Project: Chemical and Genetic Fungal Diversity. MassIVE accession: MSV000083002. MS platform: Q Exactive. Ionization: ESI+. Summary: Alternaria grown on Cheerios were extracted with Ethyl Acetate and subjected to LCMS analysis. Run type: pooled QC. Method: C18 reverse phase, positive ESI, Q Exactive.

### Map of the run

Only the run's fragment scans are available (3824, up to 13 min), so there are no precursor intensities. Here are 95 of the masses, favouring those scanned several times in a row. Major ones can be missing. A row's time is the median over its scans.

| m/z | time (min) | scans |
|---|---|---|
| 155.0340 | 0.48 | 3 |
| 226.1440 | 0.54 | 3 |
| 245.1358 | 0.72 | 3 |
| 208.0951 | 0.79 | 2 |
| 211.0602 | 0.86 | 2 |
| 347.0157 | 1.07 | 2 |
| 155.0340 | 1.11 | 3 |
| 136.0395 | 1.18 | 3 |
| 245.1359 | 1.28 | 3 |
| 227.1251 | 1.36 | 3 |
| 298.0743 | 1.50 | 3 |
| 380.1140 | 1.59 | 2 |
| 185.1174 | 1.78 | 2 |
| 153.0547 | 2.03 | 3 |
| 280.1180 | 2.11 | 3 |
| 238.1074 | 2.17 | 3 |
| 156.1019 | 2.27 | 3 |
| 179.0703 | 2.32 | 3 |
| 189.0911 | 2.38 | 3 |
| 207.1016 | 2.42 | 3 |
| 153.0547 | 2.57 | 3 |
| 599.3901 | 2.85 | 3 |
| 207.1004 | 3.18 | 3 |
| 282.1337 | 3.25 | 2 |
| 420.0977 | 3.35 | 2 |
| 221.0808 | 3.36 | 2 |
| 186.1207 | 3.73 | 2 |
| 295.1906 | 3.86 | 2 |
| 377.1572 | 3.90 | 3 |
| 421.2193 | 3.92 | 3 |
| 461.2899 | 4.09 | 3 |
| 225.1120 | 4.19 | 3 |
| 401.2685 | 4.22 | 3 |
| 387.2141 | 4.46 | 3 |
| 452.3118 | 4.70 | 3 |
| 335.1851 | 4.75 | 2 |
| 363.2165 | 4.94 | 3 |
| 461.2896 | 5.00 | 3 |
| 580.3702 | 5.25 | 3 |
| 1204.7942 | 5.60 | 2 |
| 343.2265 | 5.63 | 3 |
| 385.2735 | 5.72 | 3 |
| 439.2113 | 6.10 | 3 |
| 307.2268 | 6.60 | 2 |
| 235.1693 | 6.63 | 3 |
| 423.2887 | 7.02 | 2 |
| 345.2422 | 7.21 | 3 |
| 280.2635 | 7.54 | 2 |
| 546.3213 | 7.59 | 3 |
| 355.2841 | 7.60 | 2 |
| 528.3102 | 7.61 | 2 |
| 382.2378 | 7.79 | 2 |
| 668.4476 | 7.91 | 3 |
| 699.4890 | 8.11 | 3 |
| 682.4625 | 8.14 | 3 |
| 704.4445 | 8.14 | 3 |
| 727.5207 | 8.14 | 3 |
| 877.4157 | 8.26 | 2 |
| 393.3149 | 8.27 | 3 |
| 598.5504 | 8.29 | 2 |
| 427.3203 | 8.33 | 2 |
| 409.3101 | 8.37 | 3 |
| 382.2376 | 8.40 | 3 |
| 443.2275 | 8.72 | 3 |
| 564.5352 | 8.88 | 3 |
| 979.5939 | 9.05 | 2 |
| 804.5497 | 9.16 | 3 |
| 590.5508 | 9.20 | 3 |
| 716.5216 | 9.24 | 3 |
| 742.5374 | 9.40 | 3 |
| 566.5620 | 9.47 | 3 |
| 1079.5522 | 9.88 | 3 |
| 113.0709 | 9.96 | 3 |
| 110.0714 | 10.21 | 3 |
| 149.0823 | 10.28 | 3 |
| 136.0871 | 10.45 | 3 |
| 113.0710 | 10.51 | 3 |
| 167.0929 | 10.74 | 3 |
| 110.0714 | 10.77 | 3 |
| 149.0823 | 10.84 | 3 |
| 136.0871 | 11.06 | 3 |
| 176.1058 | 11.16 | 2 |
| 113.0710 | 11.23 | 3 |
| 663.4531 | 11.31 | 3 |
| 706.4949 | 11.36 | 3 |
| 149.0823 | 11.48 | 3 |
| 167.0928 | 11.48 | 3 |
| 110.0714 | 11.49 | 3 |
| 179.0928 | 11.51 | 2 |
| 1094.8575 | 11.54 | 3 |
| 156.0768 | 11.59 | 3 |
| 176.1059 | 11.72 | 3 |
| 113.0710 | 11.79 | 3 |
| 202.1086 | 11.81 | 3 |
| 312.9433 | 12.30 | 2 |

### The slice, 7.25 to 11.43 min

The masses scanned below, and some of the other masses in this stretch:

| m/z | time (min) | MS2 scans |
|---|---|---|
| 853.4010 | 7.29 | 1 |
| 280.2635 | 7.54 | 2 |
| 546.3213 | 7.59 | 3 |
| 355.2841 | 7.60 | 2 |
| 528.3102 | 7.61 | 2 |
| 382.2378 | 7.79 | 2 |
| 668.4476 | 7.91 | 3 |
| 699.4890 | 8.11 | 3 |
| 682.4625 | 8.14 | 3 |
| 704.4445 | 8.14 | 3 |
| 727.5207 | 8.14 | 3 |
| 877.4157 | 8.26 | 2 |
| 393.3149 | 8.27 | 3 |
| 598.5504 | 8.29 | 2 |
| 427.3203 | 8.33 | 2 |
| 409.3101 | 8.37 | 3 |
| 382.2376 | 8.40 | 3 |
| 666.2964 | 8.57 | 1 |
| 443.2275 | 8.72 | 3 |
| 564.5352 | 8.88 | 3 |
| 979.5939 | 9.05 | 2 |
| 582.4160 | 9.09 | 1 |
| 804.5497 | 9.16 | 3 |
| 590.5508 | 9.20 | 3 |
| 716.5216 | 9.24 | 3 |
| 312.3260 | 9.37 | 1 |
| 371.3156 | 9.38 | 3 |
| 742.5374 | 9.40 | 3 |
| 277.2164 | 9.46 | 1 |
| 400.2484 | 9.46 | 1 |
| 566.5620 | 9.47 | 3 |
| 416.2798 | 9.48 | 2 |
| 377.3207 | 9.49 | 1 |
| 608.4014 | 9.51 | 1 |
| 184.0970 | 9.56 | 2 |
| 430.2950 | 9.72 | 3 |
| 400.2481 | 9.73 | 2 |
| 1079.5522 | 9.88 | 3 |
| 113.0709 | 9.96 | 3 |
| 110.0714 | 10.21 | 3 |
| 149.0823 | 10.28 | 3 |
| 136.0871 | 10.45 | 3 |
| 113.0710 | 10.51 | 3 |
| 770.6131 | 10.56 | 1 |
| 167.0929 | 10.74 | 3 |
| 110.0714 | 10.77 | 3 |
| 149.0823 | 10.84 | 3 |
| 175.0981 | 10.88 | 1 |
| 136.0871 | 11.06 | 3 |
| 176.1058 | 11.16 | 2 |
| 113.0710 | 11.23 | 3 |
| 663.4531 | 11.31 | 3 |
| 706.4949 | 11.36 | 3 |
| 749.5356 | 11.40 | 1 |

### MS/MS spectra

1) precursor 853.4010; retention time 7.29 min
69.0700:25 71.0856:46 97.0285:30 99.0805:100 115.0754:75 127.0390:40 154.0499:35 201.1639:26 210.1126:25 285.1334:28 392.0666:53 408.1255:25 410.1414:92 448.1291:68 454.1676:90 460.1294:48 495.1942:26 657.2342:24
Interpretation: By mass alone: 154.0499 C7H8NO3+, 127.0390 C6H7O3+, 115.0754 C6H11O2+, 99.0805 C6H11O+, 97.0285 C5H5O2+, 71.0856 C5H11+, 69.0700 C5H9+.

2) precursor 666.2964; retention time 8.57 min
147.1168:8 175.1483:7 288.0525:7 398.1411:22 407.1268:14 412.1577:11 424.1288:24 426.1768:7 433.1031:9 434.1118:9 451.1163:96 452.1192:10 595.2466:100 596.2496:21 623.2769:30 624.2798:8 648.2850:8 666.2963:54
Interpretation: Formula C32H37F2N9O5 ([M+H]+), rings plus double bonds: 18. No structure assigned.
Fragment ions:
666.2963: C32H38F2N9O5+ precursor
648.2850: C32H36F2N9O4+ (loss of H2O)
595.2466: C30H33F2N6O5+ (loss of C2H5N3)
451.1163: C21H16FN6O5+
434.1118: C19H13FN9O3+
175.1483: C13H19+
147.1168: C11H15+

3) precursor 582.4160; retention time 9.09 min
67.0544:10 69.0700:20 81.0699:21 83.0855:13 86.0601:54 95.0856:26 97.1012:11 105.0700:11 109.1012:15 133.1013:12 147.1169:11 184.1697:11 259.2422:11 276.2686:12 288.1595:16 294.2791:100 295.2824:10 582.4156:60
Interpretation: Ion formula probably C36H56NO5+. Confidence 0.59.
Fragment ions:
582.4156: C36H56NO5+ precursor
294.2791: C19H36NO+
288.1595: C17H22NO3+
276.2686: C19H34N+
259.2422: C19H31+
184.1697: C11H22NO+
147.1169: C11H15+
133.1013: C10H13+
109.1012: C8H13+
105.0700: C8H9+
97.1012: C7H13+
95.0856: C7H11+
86.0601: C4H8NO+
83.0855: C6H11+
81.0699: C6H9+
69.0700: C5H9+
67.0544: C5H7+

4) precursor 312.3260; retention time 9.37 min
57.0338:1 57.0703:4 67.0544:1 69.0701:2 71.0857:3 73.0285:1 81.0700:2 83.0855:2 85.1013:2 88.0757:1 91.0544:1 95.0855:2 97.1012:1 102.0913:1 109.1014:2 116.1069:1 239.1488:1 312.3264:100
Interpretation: Ion formula C20H42NO+; adduct and structure open. Confidence 0.94.
Fragment ions:
312.3264: C20H42NO+ precursor
116.1069: C6H14NO+
109.1014: C8H13+
102.0913: C5H12NO+
97.1012: C7H13+
95.0855: C7H11+
88.0757: C4H10NO+
85.1013: C6H13+
83.0855: C6H11+
81.0700: C6H9+
71.0857: C5H11+
69.0701: C5H9+
67.0544: C5H7+
57.0703: C4H9+
57.0338: C3H5O+

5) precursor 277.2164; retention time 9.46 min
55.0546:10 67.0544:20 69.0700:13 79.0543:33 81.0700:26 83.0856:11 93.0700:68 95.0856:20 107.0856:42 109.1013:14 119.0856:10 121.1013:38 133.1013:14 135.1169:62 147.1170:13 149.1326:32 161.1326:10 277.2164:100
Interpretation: Ion formula C18H29O2+; adduct and structure open. May be an in-source fragment. Confidence 1.00.
Fragment ions:
277.2164: C18H29O2+ precursor
161.1326: C12H17+
149.1326: C11H17+
147.1170: C11H15+
135.1169: C10H15+
133.1013: C10H13+
121.1013: C9H13+
119.0856: C9H11+
109.1013: C8H13+
107.0856: C8H11+
95.0856: C7H11+
93.0700: C7H9+
83.0856: C6H11+
81.0700: C6H9+
79.0543: C6H7+
69.0700: C5H9+
67.0544: C5H7+
55.0546: C4H7+

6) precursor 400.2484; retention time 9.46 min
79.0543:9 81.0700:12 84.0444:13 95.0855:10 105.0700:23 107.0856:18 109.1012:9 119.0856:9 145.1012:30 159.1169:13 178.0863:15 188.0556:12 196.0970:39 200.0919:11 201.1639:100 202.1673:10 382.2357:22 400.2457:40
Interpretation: C24H33NO4, seen as [M+H]+. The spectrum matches Altersetin, CC=CC=CC1C=CC2CC(C)CCC2C1(C)C(O)=C1C(=O)C(C(C)O)N=C1O (MSI level 2). The spectrum does not separate it from CC=CC=CC1C=CC2CC(C)CCC2C1(C)C(=O)c1c(O)[nH]c(C(C)O)c1O. Class: Organoheterocyclic compounds / Pyrrolines.
Fragment ions:
400.2457: C24H34NO4+ precursor
201.1639: C15H21+
196.0970: C10H14NO3+
178.0863: C10H12NO2+
159.1169: C12H15+
145.1012: C11H13+
119.0856: C9H11+
109.1012: C8H13+
107.0856: C8H11+
105.0700: C8H9+
95.0855: C7H11+
84.0444: C4H6NO+
81.0700: C6H9+
79.0543: C6H7+

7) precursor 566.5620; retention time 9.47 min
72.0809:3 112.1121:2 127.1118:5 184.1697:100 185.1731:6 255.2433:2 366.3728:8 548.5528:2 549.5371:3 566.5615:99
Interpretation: C35H72N3O2+; most likely C35H71N3O2 as [M+H]+. No structure assigned. Confidence 0.88. Class: Fatty Acyls.
Candidates for C35H71N3O2 [M+H]+, with the chance of each:
CCCCCCCCCCCCCCCCCCCC(=O)NCCCCNCCCNC(=O)CCCCCCC (in silico): 14%
other: 86%
Fragment ions:
566.5615: C35H72N3O2+ precursor
366.3728: C24H48NO+
184.1697: C11H22NO+
127.1118: C8H15O+

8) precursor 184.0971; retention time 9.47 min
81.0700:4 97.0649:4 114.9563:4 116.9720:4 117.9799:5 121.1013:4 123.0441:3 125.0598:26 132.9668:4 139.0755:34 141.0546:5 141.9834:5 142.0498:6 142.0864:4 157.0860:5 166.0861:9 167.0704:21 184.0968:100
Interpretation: Ion formula C9H14NO3+; adduct and structure open. Confidence 0.99.
Fragment ions:
184.0968: C9H14NO3+ precursor
167.0704: C9H11O3+ (loss of NH3)
166.0861: C9H12NO2+ (loss of H2O)
157.0860: C8H13O3+ (loss of HCN)
142.0864: C7H12NO2+ (loss of C2H2O)
142.0498: C6H8NO3+ (loss of C3H6)
141.0546: C7H9O3+ (loss of C2H5N)
139.0755: C8H11O2+ (loss of CH3NO)
125.0598: C7H9O2+ (loss of C2H5NO)
123.0441: C7H7O2+ (loss of C2H7NO)
97.0649: C6H9O+ (loss of C3H5NO2)
81.0700: C6H9+

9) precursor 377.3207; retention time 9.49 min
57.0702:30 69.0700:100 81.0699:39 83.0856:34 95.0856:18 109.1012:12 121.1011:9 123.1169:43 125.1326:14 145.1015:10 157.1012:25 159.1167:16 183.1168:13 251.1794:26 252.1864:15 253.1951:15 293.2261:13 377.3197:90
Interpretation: Ion formula C28H41+; adduct and structure open. Confidence 0.99. Class: Steroids and steroid derivatives.
Fragment ions:
377.3197: C28H41+ precursor
293.2261: C22H29+ (loss of C6H12)
253.1951: C19H25+
252.1864: C19H24+•
251.1794: C19H23+
183.1168: C14H15+
159.1167: C12H15+
157.1012: C12H13+
145.1015: C11H13+
125.1326: C9H17+
123.1169: C9H15+
121.1011: C9H13+
109.1012: C8H13+
95.0856: C7H11+
83.0856: C6H11+
81.0699: C6H9+
69.0700: C5H9+
57.0702: C4H9+

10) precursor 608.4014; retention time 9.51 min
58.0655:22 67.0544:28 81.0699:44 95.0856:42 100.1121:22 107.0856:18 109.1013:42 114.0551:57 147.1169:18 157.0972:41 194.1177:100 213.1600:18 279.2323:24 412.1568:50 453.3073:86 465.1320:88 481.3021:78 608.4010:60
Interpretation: C31H54N5O7+; most likely C31H53N5O7 as [M+H]+. No structure assigned. Confidence 1.00. Class: Peptidomimetics.
Fragment ions:
608.4010: C31H54N5O7+ precursor
481.3021: C24H41N4O6+
453.3073: C23H41N4O5+
279.2323: C18H31O2+
213.1600: C11H21N2O2+
194.1177: C11H16NO2+
157.0972: C7H13N2O2+
147.1169: C11H15+
114.0551: C5H8NO2+
109.1013: C8H13+
107.0856: C8H11+
100.1121: C6H14N+
95.0856: C7H11+
81.0699: C6H9+
67.0544: C5H7+
58.0655: C3H8N+

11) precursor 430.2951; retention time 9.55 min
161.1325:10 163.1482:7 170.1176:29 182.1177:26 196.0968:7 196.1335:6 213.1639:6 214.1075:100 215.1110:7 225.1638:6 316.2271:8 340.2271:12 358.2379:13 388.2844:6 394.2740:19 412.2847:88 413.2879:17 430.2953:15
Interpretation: Level 2: C26H39NO4 | [M+H]+ | CCC(C)c1c(O)c(C(=O)C2C3C(C)CC(C)CC3C=CC2C2(C)OC2C)c(O)n1C.
Fragment ions:
430.2953: C26H40NO4+ precursor
412.2847: C26H38NO3+ (loss of H2O)
394.2740: C26H36NO2+ (loss of 2 H2O)
388.2844: C24H38NO3+ (loss of C2H2O)
358.2379: C22H32NO3+ (*C1C=CC2CC(C)CC(C)C2C1C(=O)c1c(O)c(C(C)CC)n(C)c1O)
340.2271: C22H30NO2+ (loss of C4H10O2)
316.2271: C20H30NO2+
225.1638: C17H21+
214.1075: C10H16NO4+
213.1639: C16H21+
196.1335: C11H18NO2+
196.0968: C10H14NO3+ (*C(=O)c1c(O)c(C(C)CC)n(C)c1O)
182.1177: C10H16NO2+
170.1176: C9H16NO2+ (*c1c(O)c(C(C)CC)n(C)c1O)
163.1482: C12H19+
161.1325: C12H17+

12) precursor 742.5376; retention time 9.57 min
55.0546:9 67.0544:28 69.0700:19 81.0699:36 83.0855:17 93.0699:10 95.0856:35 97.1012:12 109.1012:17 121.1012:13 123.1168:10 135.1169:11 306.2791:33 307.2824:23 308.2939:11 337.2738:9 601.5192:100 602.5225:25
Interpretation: Fragments are those of a phosphatidylethanolamine. Mass fits PE 36:3, C41H76NO8P, as [M+H]+.
Fragment ions:
601.5192: C39H69O4+
337.2738: C21H37O3+
308.2939: C20H38NO+
306.2791: C20H36NO+
135.1169: C10H15+
123.1168: C9H15+
121.1012: C9H13+
109.1012: C8H13+
97.1012: C7H13+
95.0856: C7H11+
93.0699: C7H9+
83.0855: C6H11+
81.0699: C6H9+
69.0700: C5H9+
67.0544: C5H7+
55.0546: C4H7+

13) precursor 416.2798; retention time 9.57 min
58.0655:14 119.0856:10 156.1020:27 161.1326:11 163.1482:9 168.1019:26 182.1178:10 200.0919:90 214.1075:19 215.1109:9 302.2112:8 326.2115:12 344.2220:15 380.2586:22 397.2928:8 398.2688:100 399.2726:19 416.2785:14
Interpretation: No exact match. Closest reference: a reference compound, CCC(C)c1c(O)c(C(=O)C2C3C(C)CC(C)CC3C=CC2C2(C)OC2C)c(O)n1C ([M+H]+ 430.2952), shifted by -14.0157 (-CH2). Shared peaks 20, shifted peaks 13. Likely C25H37NO4, observed as [M+H]+. Likely change: one CH2 fewer (demethylated form or lower homolog). The formula is firmer than the structure.
Fragment ions:
416.2785: C25H38NO4+ precursor
398.2688: C25H36NO3+ (loss of H2O)
380.2586: C25H34NO2+ (loss of 2 H2O)
344.2220: C21H30NO3+ (loss of C4H8O)
326.2115: C21H28NO2+ (loss of C4H10O2)
302.2112: C19H28NO2+
214.1075: C10H16NO4+
200.0919: C9H14NO4+
182.1178: C10H16NO2+
168.1019: C9H14NO2+
163.1482: C12H19+
161.1326: C12H17+
156.1020: C8H14NO2+
119.0856: C9H11+

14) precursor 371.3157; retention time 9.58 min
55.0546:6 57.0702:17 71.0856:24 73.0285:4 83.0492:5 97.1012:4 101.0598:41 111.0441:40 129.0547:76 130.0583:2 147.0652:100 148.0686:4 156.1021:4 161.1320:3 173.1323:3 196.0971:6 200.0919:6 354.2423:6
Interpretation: Level 3: C22H42O4 | [M+H]+ | Di(2-ethylhexyl) adipate or isomer | CCCCC(CC)COC(=O)CCCCC(=O)OCC(CC)CCCC. Compound class: Lipids and lipid-like molecules > Fatty Acyls.
Fragment ions:
147.0652: C6H11O4+
129.0547: C6H9O3+
111.0441: C6H7O2+
101.0598: C5H9O2+
71.0856: C5H11+
57.0702: C4H9+
55.0546: C4H7+

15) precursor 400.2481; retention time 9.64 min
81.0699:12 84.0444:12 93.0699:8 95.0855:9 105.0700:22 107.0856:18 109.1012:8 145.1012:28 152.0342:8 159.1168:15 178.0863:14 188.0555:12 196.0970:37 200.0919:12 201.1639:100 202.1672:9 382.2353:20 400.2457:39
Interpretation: Tentative: Altersetin (C24H33NO4, [M+H]+), CC=CC=CC1C=CC2CC(C)CCC2C1(C)C(O)=C1C(=O)C(C(C)O)N=C1O, or a close isomer. Ambiguous: CC=CC=CC1C=CC2CC(C)CCC2C1(C)C(=O)c1c(O)[nH]c(C(C)O)c1O fits too. Compound class: Organoheterocyclic compounds / Pyrrolines.
Fragment ions:
400.2457: C24H34NO4+ precursor
201.1639: C15H21+
196.0970: C10H14NO3+
178.0863: C10H12NO2+
159.1168: C12H15+
152.0342: C7H6NO3+
145.1012: C11H13+
109.1012: C8H13+
107.0856: C8H11+
105.0700: C8H9+
95.0855: C7H11+
93.0699: C7H9+
84.0444: C4H6NO+
81.0699: C6H9+

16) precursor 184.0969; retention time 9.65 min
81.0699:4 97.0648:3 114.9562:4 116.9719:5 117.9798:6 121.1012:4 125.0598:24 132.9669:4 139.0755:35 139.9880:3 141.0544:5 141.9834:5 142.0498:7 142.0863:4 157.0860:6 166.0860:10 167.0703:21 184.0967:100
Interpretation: Ion formula C9H14NO3+; adduct and structure open. Confidence 0.99.
Candidates for C9H13NO3 [M+H]+, with the chance of each:
3-Aipta, CC(=O)C1=C(O)C(C(C)C)NC1=O: 10%
other: 90%
Fragment ions:
184.0967: C9H14NO3+ precursor
167.0703: C9H11O3+ (loss of NH3)
166.0860: C9H12NO2+ (loss of H2O)
157.0860: C8H13O3+ (loss of HCN)
142.0863: C7H12NO2+ (loss of C2H2O)
142.0498: C6H8NO3+ (loss of C3H6)
141.0544: C7H9O3+ (loss of C2H5N)
139.0755: C8H11O2+ (loss of CH3NO)
125.0598: C7H9O2+ (loss of C2H5NO)
97.0648: C6H9O+ (loss of C3H5NO2)
81.0699: C6H9+

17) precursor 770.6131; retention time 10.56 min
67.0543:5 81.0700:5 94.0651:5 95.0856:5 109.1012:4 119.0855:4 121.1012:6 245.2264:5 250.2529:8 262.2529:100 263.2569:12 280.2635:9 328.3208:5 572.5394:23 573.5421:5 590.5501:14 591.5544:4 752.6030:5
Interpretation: [M+H]+ of HexCer 38:2;O3, C44H83NO9. Confidence 0.96.
Fragment ions:
752.6030: C44H82NO8+ (loss of H2O)
590.5501: C38H72NO3+
572.5394: C38H70NO2+
328.3208: C20H42NO2+
280.2635: C18H34NO+
262.2529: C18H32N+
250.2529: C17H32N+
245.2264: C18H29+
121.1012: C9H13+
95.0856: C7H11+
94.0651: C6H8N+
81.0700: C6H9+
67.0543: C5H7+

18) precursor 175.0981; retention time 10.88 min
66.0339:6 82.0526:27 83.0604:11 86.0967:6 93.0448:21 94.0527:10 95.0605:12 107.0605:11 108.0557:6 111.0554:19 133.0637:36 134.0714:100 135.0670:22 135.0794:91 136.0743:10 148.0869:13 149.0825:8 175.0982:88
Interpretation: Ion formula C9H11N4+; adduct and structure open. Confidence 0.99.
Fragment ions:
175.0982: C9H11N4+ precursor
149.0825: C7H9N4+ (loss of C2H2)
148.0869: C8H10N3+ (loss of HCN)
136.0743: C6H8N4+•
135.0794: C7H9N3+•
135.0670: C6H7N4+ (loss of C3H4)
134.0714: C7H8N3+ (loss of C2H3N)
133.0637: C7H7N3+•
108.0557: C5H6N3+ (loss of C4H5N)
107.0605: C6H7N2+ (loss of C3H4N2)
95.0605: C5H7N2+ (loss of C4H4N2)
94.0527: C5H6N2+•
93.0448: C5H5N2+ (loss of C4H6N2)
83.0604: C4H7N2+ (loss of C5H4N2)
66.0339: C4H4N+

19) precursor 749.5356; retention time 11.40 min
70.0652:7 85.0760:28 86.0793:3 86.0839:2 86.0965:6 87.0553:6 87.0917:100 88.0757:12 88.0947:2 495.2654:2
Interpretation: By mass alone: 88.0757 C4H10NO+, 87.0917 C4H11N2+, 87.0553 C3H7N2O+, 86.0965 C5H12N+, 85.0760 C4H9N2+, 70.0652 C4H8N+.

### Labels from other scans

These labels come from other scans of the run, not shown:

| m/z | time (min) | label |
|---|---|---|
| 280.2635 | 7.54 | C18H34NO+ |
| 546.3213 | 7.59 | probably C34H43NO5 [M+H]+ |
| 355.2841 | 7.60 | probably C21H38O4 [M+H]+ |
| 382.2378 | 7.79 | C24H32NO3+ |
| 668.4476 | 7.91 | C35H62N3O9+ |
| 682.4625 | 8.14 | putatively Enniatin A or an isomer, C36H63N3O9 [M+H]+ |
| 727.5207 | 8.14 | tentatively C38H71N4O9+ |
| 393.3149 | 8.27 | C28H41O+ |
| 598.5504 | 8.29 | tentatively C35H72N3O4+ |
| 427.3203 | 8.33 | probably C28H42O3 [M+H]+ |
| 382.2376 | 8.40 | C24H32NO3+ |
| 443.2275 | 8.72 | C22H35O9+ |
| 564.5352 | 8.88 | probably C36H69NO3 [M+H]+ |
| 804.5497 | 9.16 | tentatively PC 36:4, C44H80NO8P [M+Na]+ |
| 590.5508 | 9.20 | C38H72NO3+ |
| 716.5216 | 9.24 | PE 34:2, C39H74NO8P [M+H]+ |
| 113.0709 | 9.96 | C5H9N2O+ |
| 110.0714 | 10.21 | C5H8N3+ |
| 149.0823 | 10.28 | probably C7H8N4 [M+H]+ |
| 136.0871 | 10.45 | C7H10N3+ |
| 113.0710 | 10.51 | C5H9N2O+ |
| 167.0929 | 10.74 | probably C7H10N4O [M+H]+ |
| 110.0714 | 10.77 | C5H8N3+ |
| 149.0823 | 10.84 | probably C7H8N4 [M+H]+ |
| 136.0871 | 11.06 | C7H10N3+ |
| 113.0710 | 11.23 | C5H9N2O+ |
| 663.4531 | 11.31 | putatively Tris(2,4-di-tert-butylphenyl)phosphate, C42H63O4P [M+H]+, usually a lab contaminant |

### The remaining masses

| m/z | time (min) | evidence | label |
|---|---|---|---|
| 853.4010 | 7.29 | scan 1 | no label |
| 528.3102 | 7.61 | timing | probably [M+H-H2O]+ of the molecule that gives 546.3213 (C34H43NO5) |
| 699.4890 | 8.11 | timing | probably [M+NH4]+ of the molecule that gives 682.4625 (putatively Enniatin A or an isomer) |
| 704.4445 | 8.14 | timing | probably [M+Na]+ of the molecule that gives 682.4625 (putatively Enniatin A or an isomer) |
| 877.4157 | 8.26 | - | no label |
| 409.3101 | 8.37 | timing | probably [M+H-H2O]+ of the molecule that gives 427.3203 (C28H42O3) |
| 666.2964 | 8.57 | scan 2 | probably C32H37F2N9O5 [M+H]+ |
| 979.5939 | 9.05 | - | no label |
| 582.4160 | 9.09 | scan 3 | tentatively C36H56NO5+ |
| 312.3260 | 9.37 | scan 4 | C20H42NO+ |
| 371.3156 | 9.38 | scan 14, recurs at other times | tentatively Di(2-ethylhexyl) adipate or an isomer, C22H42O4 [M+H]+, usually a lab contaminant (perhaps background, or a peak's tail) |
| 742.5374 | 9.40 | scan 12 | PE 36:3, C41H76NO8P [M+H]+ |
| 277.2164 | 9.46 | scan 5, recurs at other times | C18H29O2+ (perhaps background, or a peak's tail) |
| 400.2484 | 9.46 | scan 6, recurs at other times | putatively Altersetin or an isomer, C24H33NO4 [M+H]+ (perhaps background, or a peak's tail) |
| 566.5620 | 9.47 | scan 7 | probably C35H71N3O2 [M+H]+ |
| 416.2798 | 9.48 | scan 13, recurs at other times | probably C25H37NO4 [M+H]+ (perhaps background, or a peak's tail) |
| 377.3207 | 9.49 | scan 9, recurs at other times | C28H41+ (perhaps background, or a peak's tail) |
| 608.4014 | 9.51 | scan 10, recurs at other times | probably C31H53N5O7 [M+H]+ (perhaps background, or a peak's tail) |
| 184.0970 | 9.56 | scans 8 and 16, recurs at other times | C9H14NO3+ (perhaps background, or a peak's tail) |
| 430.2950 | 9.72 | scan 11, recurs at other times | putatively CCC(C)c1c(O)c(C(=O)C2C3C(C)CC(C)CC3C=CC2C2(C)OC2C)c(O)n1C, C26H39NO4 [M+H]+ (perhaps background, or a peak's tail) |
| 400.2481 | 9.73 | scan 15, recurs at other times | tentatively Altersetin or an isomer, C24H33NO4 [M+H]+ (perhaps background, or a peak's tail) |
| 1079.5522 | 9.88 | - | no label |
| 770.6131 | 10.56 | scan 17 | HexCer 38:2;O3, C44H83NO9 [M+H]+ |
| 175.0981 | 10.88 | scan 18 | C9H11N4+ |
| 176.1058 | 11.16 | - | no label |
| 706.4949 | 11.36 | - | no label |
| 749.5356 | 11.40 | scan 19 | no label |

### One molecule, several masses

- At 7.59 min, 2 masses probably come from one molecule, C34H43NO5: 546.3213 [M+H]+ and 528.3102 [M+H-H2O]+.
- At 8.14 min, 3 masses probably come from one molecule, putatively Enniatin A or an isomer (C36H63N3O9): 682.4625 [M+H]+, 704.4445 [M+Na]+ and 699.4890 [M+NH4]+.
- At 8.33 min, 2 masses probably come from one molecule, C28H42O3: 427.3203 [M+H]+ and 409.3101 [M+H-H2O]+.